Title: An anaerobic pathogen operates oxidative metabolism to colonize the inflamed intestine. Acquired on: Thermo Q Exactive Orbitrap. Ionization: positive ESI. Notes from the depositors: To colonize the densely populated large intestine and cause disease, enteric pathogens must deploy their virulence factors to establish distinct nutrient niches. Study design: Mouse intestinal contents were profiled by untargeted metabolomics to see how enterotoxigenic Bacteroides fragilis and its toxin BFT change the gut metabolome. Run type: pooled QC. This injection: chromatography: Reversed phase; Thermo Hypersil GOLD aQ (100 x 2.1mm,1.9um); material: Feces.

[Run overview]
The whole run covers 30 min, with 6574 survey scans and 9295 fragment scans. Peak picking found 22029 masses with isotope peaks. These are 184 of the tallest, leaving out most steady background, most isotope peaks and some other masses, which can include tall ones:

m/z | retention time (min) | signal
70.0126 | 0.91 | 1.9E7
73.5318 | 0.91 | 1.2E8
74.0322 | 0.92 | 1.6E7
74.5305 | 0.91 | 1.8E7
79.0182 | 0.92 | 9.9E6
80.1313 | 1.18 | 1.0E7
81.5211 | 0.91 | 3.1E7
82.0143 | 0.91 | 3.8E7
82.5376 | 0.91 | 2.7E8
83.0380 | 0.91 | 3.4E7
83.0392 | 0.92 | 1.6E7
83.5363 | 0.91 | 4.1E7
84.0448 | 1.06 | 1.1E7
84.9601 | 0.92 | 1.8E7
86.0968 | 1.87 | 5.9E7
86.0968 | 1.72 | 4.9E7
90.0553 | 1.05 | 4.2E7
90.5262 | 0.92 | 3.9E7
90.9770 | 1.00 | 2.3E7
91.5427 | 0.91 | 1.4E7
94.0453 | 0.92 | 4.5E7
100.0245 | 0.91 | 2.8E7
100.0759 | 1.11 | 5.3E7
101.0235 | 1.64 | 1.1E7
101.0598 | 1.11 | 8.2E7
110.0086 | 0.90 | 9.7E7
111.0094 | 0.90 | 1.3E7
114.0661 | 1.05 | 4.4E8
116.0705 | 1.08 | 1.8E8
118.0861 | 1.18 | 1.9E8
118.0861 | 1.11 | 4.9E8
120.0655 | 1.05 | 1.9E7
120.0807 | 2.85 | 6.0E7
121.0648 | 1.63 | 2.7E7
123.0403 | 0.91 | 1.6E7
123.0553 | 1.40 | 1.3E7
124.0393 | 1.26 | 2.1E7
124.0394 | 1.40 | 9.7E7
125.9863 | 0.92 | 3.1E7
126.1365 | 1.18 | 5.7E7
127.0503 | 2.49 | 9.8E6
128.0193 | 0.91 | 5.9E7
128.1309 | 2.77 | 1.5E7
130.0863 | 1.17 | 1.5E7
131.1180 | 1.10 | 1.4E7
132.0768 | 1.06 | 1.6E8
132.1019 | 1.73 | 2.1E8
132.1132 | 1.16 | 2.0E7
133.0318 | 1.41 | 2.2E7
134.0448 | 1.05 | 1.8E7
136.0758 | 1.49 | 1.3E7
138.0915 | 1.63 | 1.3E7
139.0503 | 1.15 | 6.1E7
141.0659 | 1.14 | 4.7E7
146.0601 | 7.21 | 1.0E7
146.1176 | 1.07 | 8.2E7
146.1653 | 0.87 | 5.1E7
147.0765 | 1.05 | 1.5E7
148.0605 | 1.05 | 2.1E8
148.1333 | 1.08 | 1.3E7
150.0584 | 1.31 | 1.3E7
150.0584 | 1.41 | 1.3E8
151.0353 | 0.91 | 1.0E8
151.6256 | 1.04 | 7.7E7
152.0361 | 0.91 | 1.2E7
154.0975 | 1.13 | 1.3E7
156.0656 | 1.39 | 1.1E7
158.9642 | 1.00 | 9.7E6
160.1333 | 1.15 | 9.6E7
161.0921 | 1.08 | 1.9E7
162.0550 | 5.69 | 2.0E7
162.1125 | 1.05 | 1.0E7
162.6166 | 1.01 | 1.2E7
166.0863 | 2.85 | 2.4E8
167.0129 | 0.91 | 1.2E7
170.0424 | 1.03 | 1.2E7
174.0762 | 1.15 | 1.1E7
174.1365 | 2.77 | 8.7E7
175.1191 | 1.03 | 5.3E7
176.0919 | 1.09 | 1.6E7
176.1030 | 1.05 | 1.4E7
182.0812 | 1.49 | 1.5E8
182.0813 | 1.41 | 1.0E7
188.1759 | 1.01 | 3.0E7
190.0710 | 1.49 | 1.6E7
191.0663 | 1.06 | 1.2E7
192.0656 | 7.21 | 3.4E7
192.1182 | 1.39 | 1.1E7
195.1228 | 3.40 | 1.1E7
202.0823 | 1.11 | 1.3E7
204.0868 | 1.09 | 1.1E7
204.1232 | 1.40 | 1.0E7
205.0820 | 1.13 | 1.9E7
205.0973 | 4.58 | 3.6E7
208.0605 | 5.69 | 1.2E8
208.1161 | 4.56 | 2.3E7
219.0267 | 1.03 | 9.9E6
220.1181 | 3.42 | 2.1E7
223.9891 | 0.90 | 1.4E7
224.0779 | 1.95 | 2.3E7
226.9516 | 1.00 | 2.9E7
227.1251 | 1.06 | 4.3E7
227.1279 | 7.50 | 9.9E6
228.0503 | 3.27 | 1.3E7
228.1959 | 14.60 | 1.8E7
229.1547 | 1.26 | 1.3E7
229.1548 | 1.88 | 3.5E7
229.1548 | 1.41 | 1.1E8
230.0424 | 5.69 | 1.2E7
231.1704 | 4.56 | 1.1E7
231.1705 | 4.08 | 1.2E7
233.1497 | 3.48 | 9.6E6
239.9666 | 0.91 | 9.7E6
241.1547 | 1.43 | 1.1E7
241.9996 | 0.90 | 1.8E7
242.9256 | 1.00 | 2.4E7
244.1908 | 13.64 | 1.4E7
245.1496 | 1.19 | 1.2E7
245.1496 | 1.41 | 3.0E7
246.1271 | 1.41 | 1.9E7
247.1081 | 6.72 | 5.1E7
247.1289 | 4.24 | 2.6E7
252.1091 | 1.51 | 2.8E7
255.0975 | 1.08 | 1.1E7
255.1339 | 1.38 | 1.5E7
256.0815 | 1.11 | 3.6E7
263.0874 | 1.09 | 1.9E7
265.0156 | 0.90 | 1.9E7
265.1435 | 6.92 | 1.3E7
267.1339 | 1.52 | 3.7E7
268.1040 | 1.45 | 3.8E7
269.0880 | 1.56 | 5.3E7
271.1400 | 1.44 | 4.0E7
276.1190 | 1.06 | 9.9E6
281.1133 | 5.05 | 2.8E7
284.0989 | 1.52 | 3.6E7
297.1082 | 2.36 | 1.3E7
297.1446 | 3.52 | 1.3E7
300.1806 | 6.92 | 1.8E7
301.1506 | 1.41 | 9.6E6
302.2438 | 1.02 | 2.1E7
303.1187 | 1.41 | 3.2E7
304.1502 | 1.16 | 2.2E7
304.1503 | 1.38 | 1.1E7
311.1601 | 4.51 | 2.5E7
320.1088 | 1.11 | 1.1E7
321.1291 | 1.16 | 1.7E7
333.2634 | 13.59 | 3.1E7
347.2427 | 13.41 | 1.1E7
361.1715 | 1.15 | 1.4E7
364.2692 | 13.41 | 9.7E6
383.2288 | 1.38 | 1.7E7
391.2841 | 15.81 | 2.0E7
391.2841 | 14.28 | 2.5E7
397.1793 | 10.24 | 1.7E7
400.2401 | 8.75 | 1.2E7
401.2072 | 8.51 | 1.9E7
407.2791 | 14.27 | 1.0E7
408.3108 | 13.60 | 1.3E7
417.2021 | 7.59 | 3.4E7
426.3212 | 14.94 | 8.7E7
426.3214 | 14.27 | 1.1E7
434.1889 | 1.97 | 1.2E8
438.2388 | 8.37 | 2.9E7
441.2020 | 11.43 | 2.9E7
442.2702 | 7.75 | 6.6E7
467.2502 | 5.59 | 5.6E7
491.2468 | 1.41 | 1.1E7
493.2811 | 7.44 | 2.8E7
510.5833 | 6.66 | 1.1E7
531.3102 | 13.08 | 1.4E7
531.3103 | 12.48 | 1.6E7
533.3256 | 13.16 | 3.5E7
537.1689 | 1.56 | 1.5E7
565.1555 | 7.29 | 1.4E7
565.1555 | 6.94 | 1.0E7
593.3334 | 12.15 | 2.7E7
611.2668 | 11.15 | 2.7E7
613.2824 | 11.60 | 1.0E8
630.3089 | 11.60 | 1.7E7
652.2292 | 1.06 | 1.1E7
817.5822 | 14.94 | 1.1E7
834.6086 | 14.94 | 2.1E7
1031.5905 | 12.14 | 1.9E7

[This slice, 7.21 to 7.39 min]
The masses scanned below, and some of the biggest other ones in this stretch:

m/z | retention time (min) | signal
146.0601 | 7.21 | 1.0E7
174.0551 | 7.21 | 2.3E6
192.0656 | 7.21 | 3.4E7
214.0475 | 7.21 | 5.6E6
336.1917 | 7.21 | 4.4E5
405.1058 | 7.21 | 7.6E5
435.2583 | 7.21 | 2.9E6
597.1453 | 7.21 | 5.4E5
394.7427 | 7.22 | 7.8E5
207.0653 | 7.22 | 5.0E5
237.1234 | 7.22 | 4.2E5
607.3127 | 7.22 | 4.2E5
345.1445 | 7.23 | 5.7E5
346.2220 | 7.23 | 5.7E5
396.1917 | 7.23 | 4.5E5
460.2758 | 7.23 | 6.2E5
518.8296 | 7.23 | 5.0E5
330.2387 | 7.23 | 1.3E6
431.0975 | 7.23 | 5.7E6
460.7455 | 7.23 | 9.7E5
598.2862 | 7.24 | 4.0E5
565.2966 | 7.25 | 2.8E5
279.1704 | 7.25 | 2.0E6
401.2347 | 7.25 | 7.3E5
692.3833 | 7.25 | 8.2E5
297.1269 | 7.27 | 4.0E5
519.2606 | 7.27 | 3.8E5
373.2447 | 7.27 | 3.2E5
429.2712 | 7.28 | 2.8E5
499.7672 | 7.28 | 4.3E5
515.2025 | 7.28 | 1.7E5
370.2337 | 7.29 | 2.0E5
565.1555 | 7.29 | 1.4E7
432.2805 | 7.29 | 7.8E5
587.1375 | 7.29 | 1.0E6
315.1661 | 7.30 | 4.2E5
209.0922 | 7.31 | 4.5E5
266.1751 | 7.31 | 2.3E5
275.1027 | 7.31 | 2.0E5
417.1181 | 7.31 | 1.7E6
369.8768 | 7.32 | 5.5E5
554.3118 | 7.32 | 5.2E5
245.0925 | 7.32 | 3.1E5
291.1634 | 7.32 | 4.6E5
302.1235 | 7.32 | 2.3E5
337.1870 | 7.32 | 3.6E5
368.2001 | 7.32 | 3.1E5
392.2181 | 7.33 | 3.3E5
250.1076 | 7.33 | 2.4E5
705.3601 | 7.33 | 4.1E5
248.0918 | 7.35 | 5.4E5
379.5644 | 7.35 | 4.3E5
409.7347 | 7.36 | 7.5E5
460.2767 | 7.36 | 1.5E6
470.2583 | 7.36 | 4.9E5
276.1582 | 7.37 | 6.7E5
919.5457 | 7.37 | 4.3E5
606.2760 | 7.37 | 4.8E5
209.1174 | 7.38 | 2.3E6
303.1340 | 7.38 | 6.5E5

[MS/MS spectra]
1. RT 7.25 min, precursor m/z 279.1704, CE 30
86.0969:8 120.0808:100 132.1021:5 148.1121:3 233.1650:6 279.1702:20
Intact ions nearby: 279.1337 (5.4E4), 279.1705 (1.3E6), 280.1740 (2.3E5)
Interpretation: [M+H]+ of C15H22N2O3; a weak lead is H-Phe-Leu-OH, CC(C)CC(NC(=O)C(N)Cc1ccccc1)C(=O)O or something close to it. Class: Carboxylic acids and derivatives.
Peaks:
- 86.0969 C5H12N+
- 120.0808 C8H10N+
- 132.1021 C6H14NO2+
- 233.1650 C14H21N2O+ (CH2O2 lost)
- 279.1702 C15H23N2O3+ (precursor)

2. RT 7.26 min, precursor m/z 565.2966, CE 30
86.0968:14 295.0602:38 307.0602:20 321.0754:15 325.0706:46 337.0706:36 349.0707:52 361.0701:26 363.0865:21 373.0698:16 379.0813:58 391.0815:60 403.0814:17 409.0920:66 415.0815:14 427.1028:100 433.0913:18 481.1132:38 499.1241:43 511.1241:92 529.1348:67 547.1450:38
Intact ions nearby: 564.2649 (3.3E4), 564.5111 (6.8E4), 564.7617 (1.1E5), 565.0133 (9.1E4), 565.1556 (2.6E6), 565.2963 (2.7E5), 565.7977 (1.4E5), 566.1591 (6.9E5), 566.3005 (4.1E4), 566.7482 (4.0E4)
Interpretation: By mass alone: 86.0968 C5H12N+. The spectrum may be mixed.

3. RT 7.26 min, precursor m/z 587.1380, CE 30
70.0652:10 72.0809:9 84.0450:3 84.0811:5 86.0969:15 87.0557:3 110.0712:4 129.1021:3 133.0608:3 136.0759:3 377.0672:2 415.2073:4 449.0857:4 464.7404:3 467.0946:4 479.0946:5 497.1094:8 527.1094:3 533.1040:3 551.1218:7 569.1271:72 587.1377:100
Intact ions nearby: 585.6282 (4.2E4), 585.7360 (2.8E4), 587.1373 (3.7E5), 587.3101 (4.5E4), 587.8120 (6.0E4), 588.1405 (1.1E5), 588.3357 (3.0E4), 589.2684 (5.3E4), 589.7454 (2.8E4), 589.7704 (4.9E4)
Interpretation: Mass differences fit H2O to 569.1271. By mass alone: 110.0712 C5H8N3+, 86.0969 C5H12N+, 84.0811 C5H10N+, 72.0809 C4H10N+, 70.0652 C4H8N+.

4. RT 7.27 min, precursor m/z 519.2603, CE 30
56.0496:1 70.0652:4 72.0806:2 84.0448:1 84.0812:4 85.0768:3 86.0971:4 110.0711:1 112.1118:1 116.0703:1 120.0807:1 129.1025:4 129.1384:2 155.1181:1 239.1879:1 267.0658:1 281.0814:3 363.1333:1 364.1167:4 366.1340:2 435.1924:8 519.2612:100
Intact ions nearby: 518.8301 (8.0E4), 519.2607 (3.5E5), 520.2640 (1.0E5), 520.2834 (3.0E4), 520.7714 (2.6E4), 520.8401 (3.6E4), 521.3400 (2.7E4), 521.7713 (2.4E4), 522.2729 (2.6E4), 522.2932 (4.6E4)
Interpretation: By mass alone: 155.1181 C8H15N2O+, 129.1384 C7H17N2+, 129.1025 C6H13N2O+, 120.0807 C8H10N+, 116.0703 C5H10NO2+, 112.1118 C7H14N+, 110.0711 C5H8N3+, 84.0812 C5H10N+, 84.0448 C4H6NO+, 72.0806 C4H10N+, 70.0652 C4H8N+, 56.0496 C3H6N+.

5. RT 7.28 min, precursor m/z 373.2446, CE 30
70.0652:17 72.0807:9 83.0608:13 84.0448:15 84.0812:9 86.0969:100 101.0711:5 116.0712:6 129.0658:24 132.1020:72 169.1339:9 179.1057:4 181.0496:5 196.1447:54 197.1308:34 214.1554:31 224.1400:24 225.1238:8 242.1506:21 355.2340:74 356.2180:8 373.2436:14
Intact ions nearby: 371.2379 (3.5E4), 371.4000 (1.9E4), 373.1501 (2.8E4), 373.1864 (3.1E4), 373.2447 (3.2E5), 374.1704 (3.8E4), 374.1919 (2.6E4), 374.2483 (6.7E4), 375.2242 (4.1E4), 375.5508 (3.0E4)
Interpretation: C17H33N4O5+; most likely C17H32N4O5 as [M+H]+. No structure assigned.
Ranked candidates for C17H32N4O5 [M+H]+:
- Gln-Ile-Leu, CCC(C)C(NC(=O)C(N)CCC(N)=O)C(=O)NC(CC(C)C)C(=O)O: 8%
- Gln-Leu-Ile, CCC(C)C(NC(=O)C(CC(C)C)NC(=O)C(N)CCC(N)=O)C(=O)O: 5%
- Gln-Leu-Leu, CC(C)CC(NC(=O)C(CC(C)C)NC(=O)C(N)CCC(N)=O)C(=O)O: 5%
- none of these: 82%
Peaks:
- 70.0652 C4H8N+
- 72.0807 C4H10N+
- 83.0608 C4H7N2+
- 84.0448 C4H6NO+
- 84.0812 C5H10N+
- 86.0969 C5H12N+
- 101.0711 C4H9N2O+
- 116.0712 C5H10NO2+
- 129.0658 C5H9N2O2+
- 132.1020 C6H14NO2+
- 169.1339 C9H17N2O+
- 181.0496 C9H9O4+
- 196.1447 C10H18N3O+
- 214.1554 C10H20N3O2+
- 224.1400 C11H18N3O2+
- 225.1238 C11H17N2O3+
- 242.1506 C11H20N3O3+
- 355.2340 C17H31N4O4+ (H2O lost)
- 356.2180 C17H30N3O5+ (NH3 lost)
- 373.2436 C17H33N4O5+ (precursor)

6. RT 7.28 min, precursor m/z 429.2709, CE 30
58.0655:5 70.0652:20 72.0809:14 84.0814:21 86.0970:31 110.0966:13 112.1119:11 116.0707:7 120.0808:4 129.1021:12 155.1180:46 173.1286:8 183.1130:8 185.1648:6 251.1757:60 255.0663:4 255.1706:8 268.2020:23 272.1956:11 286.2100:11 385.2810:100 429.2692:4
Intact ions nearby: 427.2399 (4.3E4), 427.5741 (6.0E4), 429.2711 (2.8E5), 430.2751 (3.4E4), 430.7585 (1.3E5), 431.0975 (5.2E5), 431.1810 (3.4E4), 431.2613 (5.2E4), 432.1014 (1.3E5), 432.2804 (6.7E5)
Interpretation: C20H37N4O6+; most likely C20H36N4O6 as [M+H]+. No structure assigned.
Peaks:
- 58.0655 C3H8N+
- 70.0652 C4H8N+
- 72.0809 C4H10N+
- 84.0814 C5H10N+
- 86.0970 C5H12N+
- 110.0966 C7H12N+
- 112.1119 C7H14N+
- 116.0707 C5H10NO2+
- 120.0808 C8H10N+
- 129.1021 C6H13N2O+
- 155.1180 C8H15N2O+
- 173.1286 C8H17N2O2+
- 183.1130 C9H15N2O2+
- 185.1648 C10H21N2O+
- 251.1757 C14H23N2O2+
- 255.1706 C13H23N2O3+
- 268.2020 C14H26N3O2+
- 385.2810 C19H37N4O4+ (CO2 lost)
- 429.2692 C20H37N4O6+ (precursor)

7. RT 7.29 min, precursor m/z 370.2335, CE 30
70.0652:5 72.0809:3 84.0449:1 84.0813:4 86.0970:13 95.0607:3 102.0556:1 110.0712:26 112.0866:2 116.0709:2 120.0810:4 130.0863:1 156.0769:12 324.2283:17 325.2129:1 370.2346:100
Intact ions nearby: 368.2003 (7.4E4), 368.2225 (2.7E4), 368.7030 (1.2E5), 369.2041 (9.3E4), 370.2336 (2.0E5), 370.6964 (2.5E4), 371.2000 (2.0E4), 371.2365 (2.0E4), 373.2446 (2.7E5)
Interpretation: Ion formula probably C18H32N3O5+. This scan alone may not settle the call.
Peaks:
- 70.0652 C4H8N+
- 72.0809 C4H10N+
- 84.0449 C4H6NO+
- 84.0813 C5H10N+
- 86.0970 C5H12N+
- 95.0607 C5H7N2+
- 102.0556 C4H8NO2+
- 110.0712 C5H8N3+
- 112.0866 C5H10N3+
- 116.0709 C5H10NO2+
- 120.0810 C8H10N+
- 130.0863 C6H12NO2+
- 156.0769 C6H10N3O2+
- 324.2283 C17H30N3O3+ (CH2O2 lost)
- 325.2129 C17H29N2O4+ (CH3NO lost)
- 370.2346 C18H32N3O5+ (precursor)

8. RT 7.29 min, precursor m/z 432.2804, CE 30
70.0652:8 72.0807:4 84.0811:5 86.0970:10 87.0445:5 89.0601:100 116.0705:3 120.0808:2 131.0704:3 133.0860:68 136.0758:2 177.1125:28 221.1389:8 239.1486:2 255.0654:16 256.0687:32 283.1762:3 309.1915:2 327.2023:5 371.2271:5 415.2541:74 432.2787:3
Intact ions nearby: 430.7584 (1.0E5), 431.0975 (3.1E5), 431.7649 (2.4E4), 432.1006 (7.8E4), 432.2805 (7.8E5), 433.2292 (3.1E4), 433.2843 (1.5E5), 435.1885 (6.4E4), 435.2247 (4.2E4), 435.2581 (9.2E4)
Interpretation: Likely Nonaethylene glycol, OCCOCCOCCOCCOCCOCCOCCOCCOCCO (C18H38O10, [M+NH4]+). Class: Organooxygen compounds.
Ranked candidates for C18H38O10 [M+NH4]+:
- Nonaethylene glycol, OCCOCCOCCOCCOCCOCCOCCOCCOCCO: 85%
- none of these: 15%
Peaks:
- 87.0445 C4H7O2+
- 89.0601 C4H9O2+
- 133.0860 C6H13O3+
- 177.1125 C8H17O4+
- 221.1389 C10H21O5+
- 327.2023 C14H31O8+
- 371.2271 C16H35O9+ (C2H7NO lost)
- 415.2541 C18H39O10+ (NH3 lost)
- 432.2787 C18H42NO10+ (precursor)

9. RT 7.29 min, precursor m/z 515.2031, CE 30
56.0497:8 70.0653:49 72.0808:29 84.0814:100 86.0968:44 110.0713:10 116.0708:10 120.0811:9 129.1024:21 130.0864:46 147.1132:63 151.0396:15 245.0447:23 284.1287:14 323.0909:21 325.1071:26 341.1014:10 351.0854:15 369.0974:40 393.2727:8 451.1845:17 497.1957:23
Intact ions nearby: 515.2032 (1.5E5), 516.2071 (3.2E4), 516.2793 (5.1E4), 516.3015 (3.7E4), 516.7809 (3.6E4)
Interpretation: Ranked ion formulas (unconfirmed): C26H31N2O9+ 0.43. By mass alone: 147.1132 C6H15N2O2+, 130.0864 C6H12NO2+, 129.1024 C6H13N2O+, 120.0811 C8H10N+, 116.0708 C5H10NO2+, 110.0713 C5H8N3+, 86.0968 C5H12N+, 84.0814 C5H10N+, 72.0808 C4H10N+, 70.0653 C4H8N+, 56.0497 C3H6N+.

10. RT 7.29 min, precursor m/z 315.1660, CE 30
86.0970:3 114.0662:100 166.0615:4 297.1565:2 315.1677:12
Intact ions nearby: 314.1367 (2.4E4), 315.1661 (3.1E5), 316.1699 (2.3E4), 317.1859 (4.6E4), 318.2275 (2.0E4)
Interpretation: C13H23N4O5+; most likely C13H22N4O5 as [M+H]+. No structure assigned.
Peaks:
- 114.0662 C4H8N3O+
- 166.0615 C7H8N3O2+
- 315.1677 C13H23N4O5+ (precursor)

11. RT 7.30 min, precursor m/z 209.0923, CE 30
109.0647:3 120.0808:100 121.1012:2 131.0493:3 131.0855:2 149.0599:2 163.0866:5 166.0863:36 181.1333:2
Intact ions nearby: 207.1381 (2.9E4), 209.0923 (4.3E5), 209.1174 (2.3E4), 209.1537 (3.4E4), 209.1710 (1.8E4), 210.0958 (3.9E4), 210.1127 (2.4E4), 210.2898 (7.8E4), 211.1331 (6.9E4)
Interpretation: Likely N-carbamoylphenylalanine, NC(=O)NC(Cc1ccccc1)C(=O)O (C10H12N2O3, [M+H]+). Class: Carboxylic acids and derivatives.
Ranked candidates for C10H12N2O3 [M+H]+:
- N-carbamoylphenylalanine, NC(=O)NC(Cc1ccccc1)C(=O)O: 74%
- none of these: 26%
Peaks:
- 120.0808 C8H10N+ phenylalanine immonium
- 163.0866 C9H11N2O+ (CH2O2 lost)
- 166.0863 C9H12NO2+ (HNCO lost)

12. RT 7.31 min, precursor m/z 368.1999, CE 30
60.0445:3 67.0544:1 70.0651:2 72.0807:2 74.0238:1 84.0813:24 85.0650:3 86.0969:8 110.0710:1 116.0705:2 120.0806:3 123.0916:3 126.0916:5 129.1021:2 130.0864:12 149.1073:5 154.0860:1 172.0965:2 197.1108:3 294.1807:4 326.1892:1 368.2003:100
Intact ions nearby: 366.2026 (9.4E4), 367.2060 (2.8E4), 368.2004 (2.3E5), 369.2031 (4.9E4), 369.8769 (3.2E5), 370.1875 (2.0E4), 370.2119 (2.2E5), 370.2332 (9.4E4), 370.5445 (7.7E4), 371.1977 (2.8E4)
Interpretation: Ion formula probably C18H28N3O5+. The selected precursor is its M+2 isotope peak.

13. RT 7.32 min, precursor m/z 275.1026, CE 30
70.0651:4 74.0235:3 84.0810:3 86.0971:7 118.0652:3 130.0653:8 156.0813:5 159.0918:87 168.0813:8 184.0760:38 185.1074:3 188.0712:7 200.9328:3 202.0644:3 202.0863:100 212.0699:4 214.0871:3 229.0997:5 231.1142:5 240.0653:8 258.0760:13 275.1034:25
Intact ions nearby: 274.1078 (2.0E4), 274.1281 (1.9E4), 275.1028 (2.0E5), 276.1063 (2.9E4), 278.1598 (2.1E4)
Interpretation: Ion C14H15N2O4+; neutral C14H14N2O4, RDBE 9; structure open.
Peaks:
- 130.0653 C9H8N+
- 156.0813 C11H10N+
- 159.0918 C10H11N2+
- 168.0813 C12H10N+
- 184.0760 C12H10NO+ (C2H5NO3 lost)
- 188.0712 C11H10NO2+ (C3H5NO2 lost)
- 202.0863 C12H12NO2+ (C2H3NO2 lost)
- 212.0699 C13H10NO2+ (CH5NO2 lost)
- 240.0653 C14H10NO3+ (H2O + NH3 lost)
- 258.0760 C14H12NO4+ (NH3 lost)
- 275.1034 C14H15N2O4+ (precursor)

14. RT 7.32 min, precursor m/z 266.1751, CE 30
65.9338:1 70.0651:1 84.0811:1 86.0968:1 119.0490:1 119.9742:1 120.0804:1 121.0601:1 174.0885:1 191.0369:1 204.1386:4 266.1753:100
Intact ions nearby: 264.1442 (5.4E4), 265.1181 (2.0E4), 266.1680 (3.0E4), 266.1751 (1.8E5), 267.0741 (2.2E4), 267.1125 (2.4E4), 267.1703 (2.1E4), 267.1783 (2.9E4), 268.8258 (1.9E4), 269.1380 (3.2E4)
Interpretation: Composition C15H24NO3+; not identified further.
Peaks:
- 70.0651 C4H8N+
- 84.0811 C5H10N+
- 86.0968 C5H12N+
- 119.0490 C8H7O+
- 120.0804 C8H10N+
- 204.1386 C13H18NO+ (C2H6O2 lost)
- 266.1753 C15H24NO3+ (precursor)

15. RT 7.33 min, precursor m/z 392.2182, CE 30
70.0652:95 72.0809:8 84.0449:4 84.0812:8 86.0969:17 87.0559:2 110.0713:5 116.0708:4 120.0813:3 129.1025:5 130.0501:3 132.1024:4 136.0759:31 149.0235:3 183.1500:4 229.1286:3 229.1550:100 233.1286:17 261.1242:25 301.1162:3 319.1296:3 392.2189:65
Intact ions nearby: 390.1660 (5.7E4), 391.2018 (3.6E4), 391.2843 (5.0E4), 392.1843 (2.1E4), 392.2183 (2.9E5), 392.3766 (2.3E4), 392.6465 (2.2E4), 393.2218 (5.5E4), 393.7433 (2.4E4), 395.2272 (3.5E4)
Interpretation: [M+H]+ of C20H29N3O5; a weak lead is Tyr-Pro-Ile, CCC(C)C(NC(=O)C1CCCN1C(=O)C(N)Cc1ccc(O)cc1)C(=O)O or something close to it.
Ranked candidates for C20H29N3O5 [M+H]+:
- Tyr-Pro-Ile, CCC(C)C(NC(=O)C1CCCN1C(=O)C(N)Cc1ccc(O)cc1)C(=O)O: 18%
- Tyr-Pro-Leu, CC(C)CC(NC(=O)C1CCCN1C(=O)C(N)Cc1ccc(O)cc1)C(=O)O: 18%
- none of these: 64%
Peaks:
- 70.0652 C4H8N+
- 72.0809 C4H10N+
- 84.0449 C4H6NO+
- 84.0812 C5H10N+
- 86.0969 C5H12N+
- 110.0713 C5H8N3+
- 116.0708 C5H10NO2+
- 129.1025 C6H13N2O+
- 136.0759 C8H10NO+
- 229.1550 C11H21N2O3+
- 233.1286 C13H17N2O2+
- 261.1242 C14H17N2O3+
- 392.2189 C20H30N3O5+ (precursor)

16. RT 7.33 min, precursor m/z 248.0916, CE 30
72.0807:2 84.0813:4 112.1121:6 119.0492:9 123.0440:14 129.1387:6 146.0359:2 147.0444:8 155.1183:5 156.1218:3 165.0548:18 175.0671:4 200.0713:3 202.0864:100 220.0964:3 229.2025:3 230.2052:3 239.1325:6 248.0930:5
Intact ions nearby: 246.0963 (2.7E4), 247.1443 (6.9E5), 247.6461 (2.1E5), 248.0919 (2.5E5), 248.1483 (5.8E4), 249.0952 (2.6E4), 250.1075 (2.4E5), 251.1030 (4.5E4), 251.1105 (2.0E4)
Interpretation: [M+H]+ of C13H13NO4; best candidate, uncertain: 2-(but-2-ynoylamino)-3-(4-hydroxyphenyl)propanoic acid, CC#CC(=O)NC(Cc1ccc(O)cc1)C(=O)O. Class: Carboxylic acids and derivatives. The spectrum may be mixed.
Ranked candidates for C13H13NO4 [M+H]+:
- 2-(but-2-ynoylamino)-3-(4-hydroxyphenyl)propanoic acid, CC#CC(=O)NC(Cc1ccc(O)cc1)C(=O)O: 54%
- none of these: 46%
Peaks:
- 119.0492 C8H7O+
- 123.0440 C7H7O2+
- 147.0444 C9H7O2+
- 165.0548 C9H9O3+ (C4H5NO lost)
- 202.0864 C12H12NO2+ (CH2O2 lost)
- 248.0930 C13H14NO4+ (precursor)

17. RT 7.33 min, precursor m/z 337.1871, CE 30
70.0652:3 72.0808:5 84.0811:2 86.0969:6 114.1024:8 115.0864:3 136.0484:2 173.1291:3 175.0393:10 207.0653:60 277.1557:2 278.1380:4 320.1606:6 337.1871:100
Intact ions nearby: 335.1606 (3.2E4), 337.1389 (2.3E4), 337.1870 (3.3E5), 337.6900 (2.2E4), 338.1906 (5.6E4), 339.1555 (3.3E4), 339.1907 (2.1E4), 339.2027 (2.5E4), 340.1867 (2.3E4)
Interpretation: Likely Sinapoylagmatine, COc1cc(C=CC(=O)NCCCCN=C(N)N)cc(OC)c1O or a close isomer (C16H24N4O4, [M+H]+). Class: Cinnamic acids and derivatives.
Ranked candidates for C16H24N4O4 [M+H]+:
- Sinapoylagmatine, COc1cc(C=CC(=O)NCCCCN=C(N)N)cc(OC)c1O: 20%
- none of these: 80%
Peaks:
- 70.0652 C4H8N+
- 72.0808 C4H10N+
- 86.0969 C5H12N+
- 114.1024 C5H12N3+
- 115.0864 C5H11N2O+
- 173.1291 C8H17N2O2+
- 175.0393 C10H7O3+
- 207.0653 C11H11O4+
- 277.1557 C15H21N2O3+ (CH4N2O lost)
- 320.1606 C16H22N3O4+ (NH3 lost)
- 337.1871 C16H25N4O4+ (precursor)

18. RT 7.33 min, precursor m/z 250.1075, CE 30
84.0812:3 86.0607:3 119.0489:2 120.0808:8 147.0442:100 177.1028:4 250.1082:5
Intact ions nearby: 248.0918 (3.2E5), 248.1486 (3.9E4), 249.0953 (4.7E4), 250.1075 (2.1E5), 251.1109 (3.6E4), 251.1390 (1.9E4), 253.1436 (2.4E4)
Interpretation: Composition C13H16NO4+; not identified further.
Peaks:
- 120.0808 C8H10N+
- 147.0442 C9H7O2+
- 250.1082 C13H16NO4+ (precursor)

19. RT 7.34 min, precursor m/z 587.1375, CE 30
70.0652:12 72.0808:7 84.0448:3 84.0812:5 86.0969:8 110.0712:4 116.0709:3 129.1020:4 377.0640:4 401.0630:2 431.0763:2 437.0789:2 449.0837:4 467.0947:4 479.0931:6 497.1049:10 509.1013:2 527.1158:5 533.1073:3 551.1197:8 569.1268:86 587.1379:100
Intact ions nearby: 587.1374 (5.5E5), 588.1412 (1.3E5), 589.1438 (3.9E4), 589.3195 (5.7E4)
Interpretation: Mass differences fit H2O to 569.1268. By mass alone: 86.0969 C5H12N+, 84.0812 C5H10N+, 72.0808 C4H10N+, 70.0652 C4H8N+.

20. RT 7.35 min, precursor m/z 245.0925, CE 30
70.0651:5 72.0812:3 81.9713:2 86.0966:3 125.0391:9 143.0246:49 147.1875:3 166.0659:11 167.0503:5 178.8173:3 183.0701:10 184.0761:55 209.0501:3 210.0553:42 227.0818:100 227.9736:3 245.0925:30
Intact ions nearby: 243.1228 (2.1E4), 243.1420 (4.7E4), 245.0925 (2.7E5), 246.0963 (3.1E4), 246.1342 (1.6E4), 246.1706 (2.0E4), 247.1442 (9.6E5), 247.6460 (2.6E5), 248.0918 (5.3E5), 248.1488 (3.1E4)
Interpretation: Formula C13H12N2O3 ([M+H]+), rings plus double bonds: 9. No structure assigned.
Peaks:
- 70.0651 C4H8N+
- 166.0659 C12H8N+ (CH5NO3 lost)
- 184.0761 C12H10NO+ (CH3NO2 lost)
- 210.0553 C13H8NO2+ (H2O + NH3 lost)
- 227.0818 C13H11N2O2+ (H2O lost)
- 245.0925 C13H13N2O3+ (precursor)

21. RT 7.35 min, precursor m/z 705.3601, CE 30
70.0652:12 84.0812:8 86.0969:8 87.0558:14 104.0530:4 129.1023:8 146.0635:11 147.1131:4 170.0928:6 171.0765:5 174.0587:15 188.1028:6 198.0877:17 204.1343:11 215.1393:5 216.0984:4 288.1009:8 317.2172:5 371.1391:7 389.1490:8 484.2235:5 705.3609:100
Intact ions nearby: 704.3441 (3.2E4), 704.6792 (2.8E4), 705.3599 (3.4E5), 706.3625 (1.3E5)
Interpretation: By mass alone: 171.0765 C7H11N2O3+, 170.0928 C7H12N3O2+, 147.1131 C6H15N2O2+, 129.1023 C6H13N2O+, 87.0558 C3H7N2O+, 86.0969 C5H12N+, 84.0812 C5H10N+, 70.0652 C4H8N+.

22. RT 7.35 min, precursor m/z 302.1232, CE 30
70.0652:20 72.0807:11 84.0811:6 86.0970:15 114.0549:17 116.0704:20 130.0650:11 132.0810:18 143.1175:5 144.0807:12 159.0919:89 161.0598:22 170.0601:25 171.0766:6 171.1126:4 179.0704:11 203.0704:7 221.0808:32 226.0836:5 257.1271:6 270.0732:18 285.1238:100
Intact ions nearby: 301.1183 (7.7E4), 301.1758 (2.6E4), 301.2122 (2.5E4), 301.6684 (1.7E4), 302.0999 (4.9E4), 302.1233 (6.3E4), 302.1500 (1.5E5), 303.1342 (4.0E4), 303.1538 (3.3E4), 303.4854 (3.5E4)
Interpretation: By mass alone: 171.0766 C7H11N2O3+, 159.0919 C10H11N2+, 132.0810 C9H10N+, 116.0704 C5H10NO2+, 114.0549 C5H8NO2+, 86.0970 C5H12N+, 84.0811 C5H10N+, 72.0807 C4H10N+, 70.0652 C4H8N+. The spectrum may be mixed.

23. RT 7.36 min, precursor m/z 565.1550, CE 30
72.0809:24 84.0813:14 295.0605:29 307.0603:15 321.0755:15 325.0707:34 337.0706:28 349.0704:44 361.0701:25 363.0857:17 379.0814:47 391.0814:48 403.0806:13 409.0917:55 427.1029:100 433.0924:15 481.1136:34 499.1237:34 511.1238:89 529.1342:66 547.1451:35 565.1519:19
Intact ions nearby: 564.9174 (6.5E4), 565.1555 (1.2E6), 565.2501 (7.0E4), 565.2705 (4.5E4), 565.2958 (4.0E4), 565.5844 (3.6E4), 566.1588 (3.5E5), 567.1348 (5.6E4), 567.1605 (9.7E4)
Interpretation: Mass differences fit H2O to 547.1451, 2 H2O to 529.1342, 3 H2O to 511.1238. By mass alone: 84.0813 C5H10N+, 72.0809 C4H10N+.

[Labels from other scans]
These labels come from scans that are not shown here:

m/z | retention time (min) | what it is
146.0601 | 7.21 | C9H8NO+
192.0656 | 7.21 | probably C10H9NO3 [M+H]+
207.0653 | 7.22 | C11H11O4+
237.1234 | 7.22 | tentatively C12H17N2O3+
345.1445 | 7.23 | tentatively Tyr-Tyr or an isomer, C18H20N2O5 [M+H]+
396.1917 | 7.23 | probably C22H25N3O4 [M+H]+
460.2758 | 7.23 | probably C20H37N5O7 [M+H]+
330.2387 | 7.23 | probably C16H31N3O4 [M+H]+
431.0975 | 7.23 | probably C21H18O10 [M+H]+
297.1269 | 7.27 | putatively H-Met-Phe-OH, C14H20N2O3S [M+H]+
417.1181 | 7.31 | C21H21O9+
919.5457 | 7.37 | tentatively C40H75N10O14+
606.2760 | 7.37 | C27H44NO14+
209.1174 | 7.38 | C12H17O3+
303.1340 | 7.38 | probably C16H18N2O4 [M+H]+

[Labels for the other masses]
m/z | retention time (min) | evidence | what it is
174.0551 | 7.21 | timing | probably [M+H-H2O]+ of the molecule that gives 192.0656 (C10H9NO3)
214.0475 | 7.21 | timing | probably [M+Na]+ of the molecule that gives 192.0656 (C10H9NO3)
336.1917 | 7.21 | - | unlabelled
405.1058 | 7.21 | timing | probably [2M+Na]+ of the molecule that gives 192.0656 (C10H9NO3)
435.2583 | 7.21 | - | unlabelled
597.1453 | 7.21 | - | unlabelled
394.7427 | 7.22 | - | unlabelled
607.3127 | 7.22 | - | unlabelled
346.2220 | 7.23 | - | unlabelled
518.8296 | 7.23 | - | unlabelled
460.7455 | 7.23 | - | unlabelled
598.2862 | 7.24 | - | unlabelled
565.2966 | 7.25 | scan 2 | unlabelled
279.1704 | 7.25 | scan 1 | tentatively H-Phe-Leu-OH or an isomer, C15H22N2O3 [M+H]+
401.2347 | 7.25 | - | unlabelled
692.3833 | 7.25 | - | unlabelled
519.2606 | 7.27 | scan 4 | unlabelled
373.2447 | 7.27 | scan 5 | probably C17H32N4O5 [M+H]+
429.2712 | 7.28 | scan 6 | probably C20H36N4O6 [M+H]+
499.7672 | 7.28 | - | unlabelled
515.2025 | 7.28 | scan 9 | unlabelled
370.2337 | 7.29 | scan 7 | tentatively C18H32N3O5+
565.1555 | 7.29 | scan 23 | unlabelled
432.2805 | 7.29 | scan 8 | likely Nonaethylene glycol, C18H38O10 [M+NH4]+, usually a lab contaminant
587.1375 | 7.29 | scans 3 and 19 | unlabelled
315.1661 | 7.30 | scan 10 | probably C13H22N4O5 [M+H]+
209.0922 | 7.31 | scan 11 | likely N-carbamoylphenylalanine, C10H12N2O3 [M+H]+
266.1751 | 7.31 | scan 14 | C15H24NO3+
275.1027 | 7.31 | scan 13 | C14H15N2O4+
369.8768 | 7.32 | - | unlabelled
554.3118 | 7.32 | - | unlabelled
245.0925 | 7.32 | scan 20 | probably C13H12N2O3 [M+H]+
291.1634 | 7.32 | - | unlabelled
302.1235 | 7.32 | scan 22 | unlabelled
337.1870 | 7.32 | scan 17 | likely Sinapoylagmatine or an isomer, C16H24N4O4 [M+H]+
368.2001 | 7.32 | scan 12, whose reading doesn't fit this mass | unlabelled
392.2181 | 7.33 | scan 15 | tentatively Tyr-Pro-Ile or an isomer, C20H29N3O5 [M+H]+
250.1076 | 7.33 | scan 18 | C13H16NO4+
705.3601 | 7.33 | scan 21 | unlabelled
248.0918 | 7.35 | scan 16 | tentatively 2-(but-2-ynoylamino)-3-(4-hydroxyphenyl)propanoic acid, C13H13NO4 [M+H]+ (the spectrum may be mixed)
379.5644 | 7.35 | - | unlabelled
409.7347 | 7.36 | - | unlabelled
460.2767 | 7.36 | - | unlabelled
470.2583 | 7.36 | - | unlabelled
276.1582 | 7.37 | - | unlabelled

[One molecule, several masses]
- At 7.21 min, 4 masses probably come from one molecule, C10H9NO3: 192.0656 [M+H]+, 214.0475 [M+Na]+, 174.0551 [M+H-H2O]+ and 405.1058 [2M+Na]+.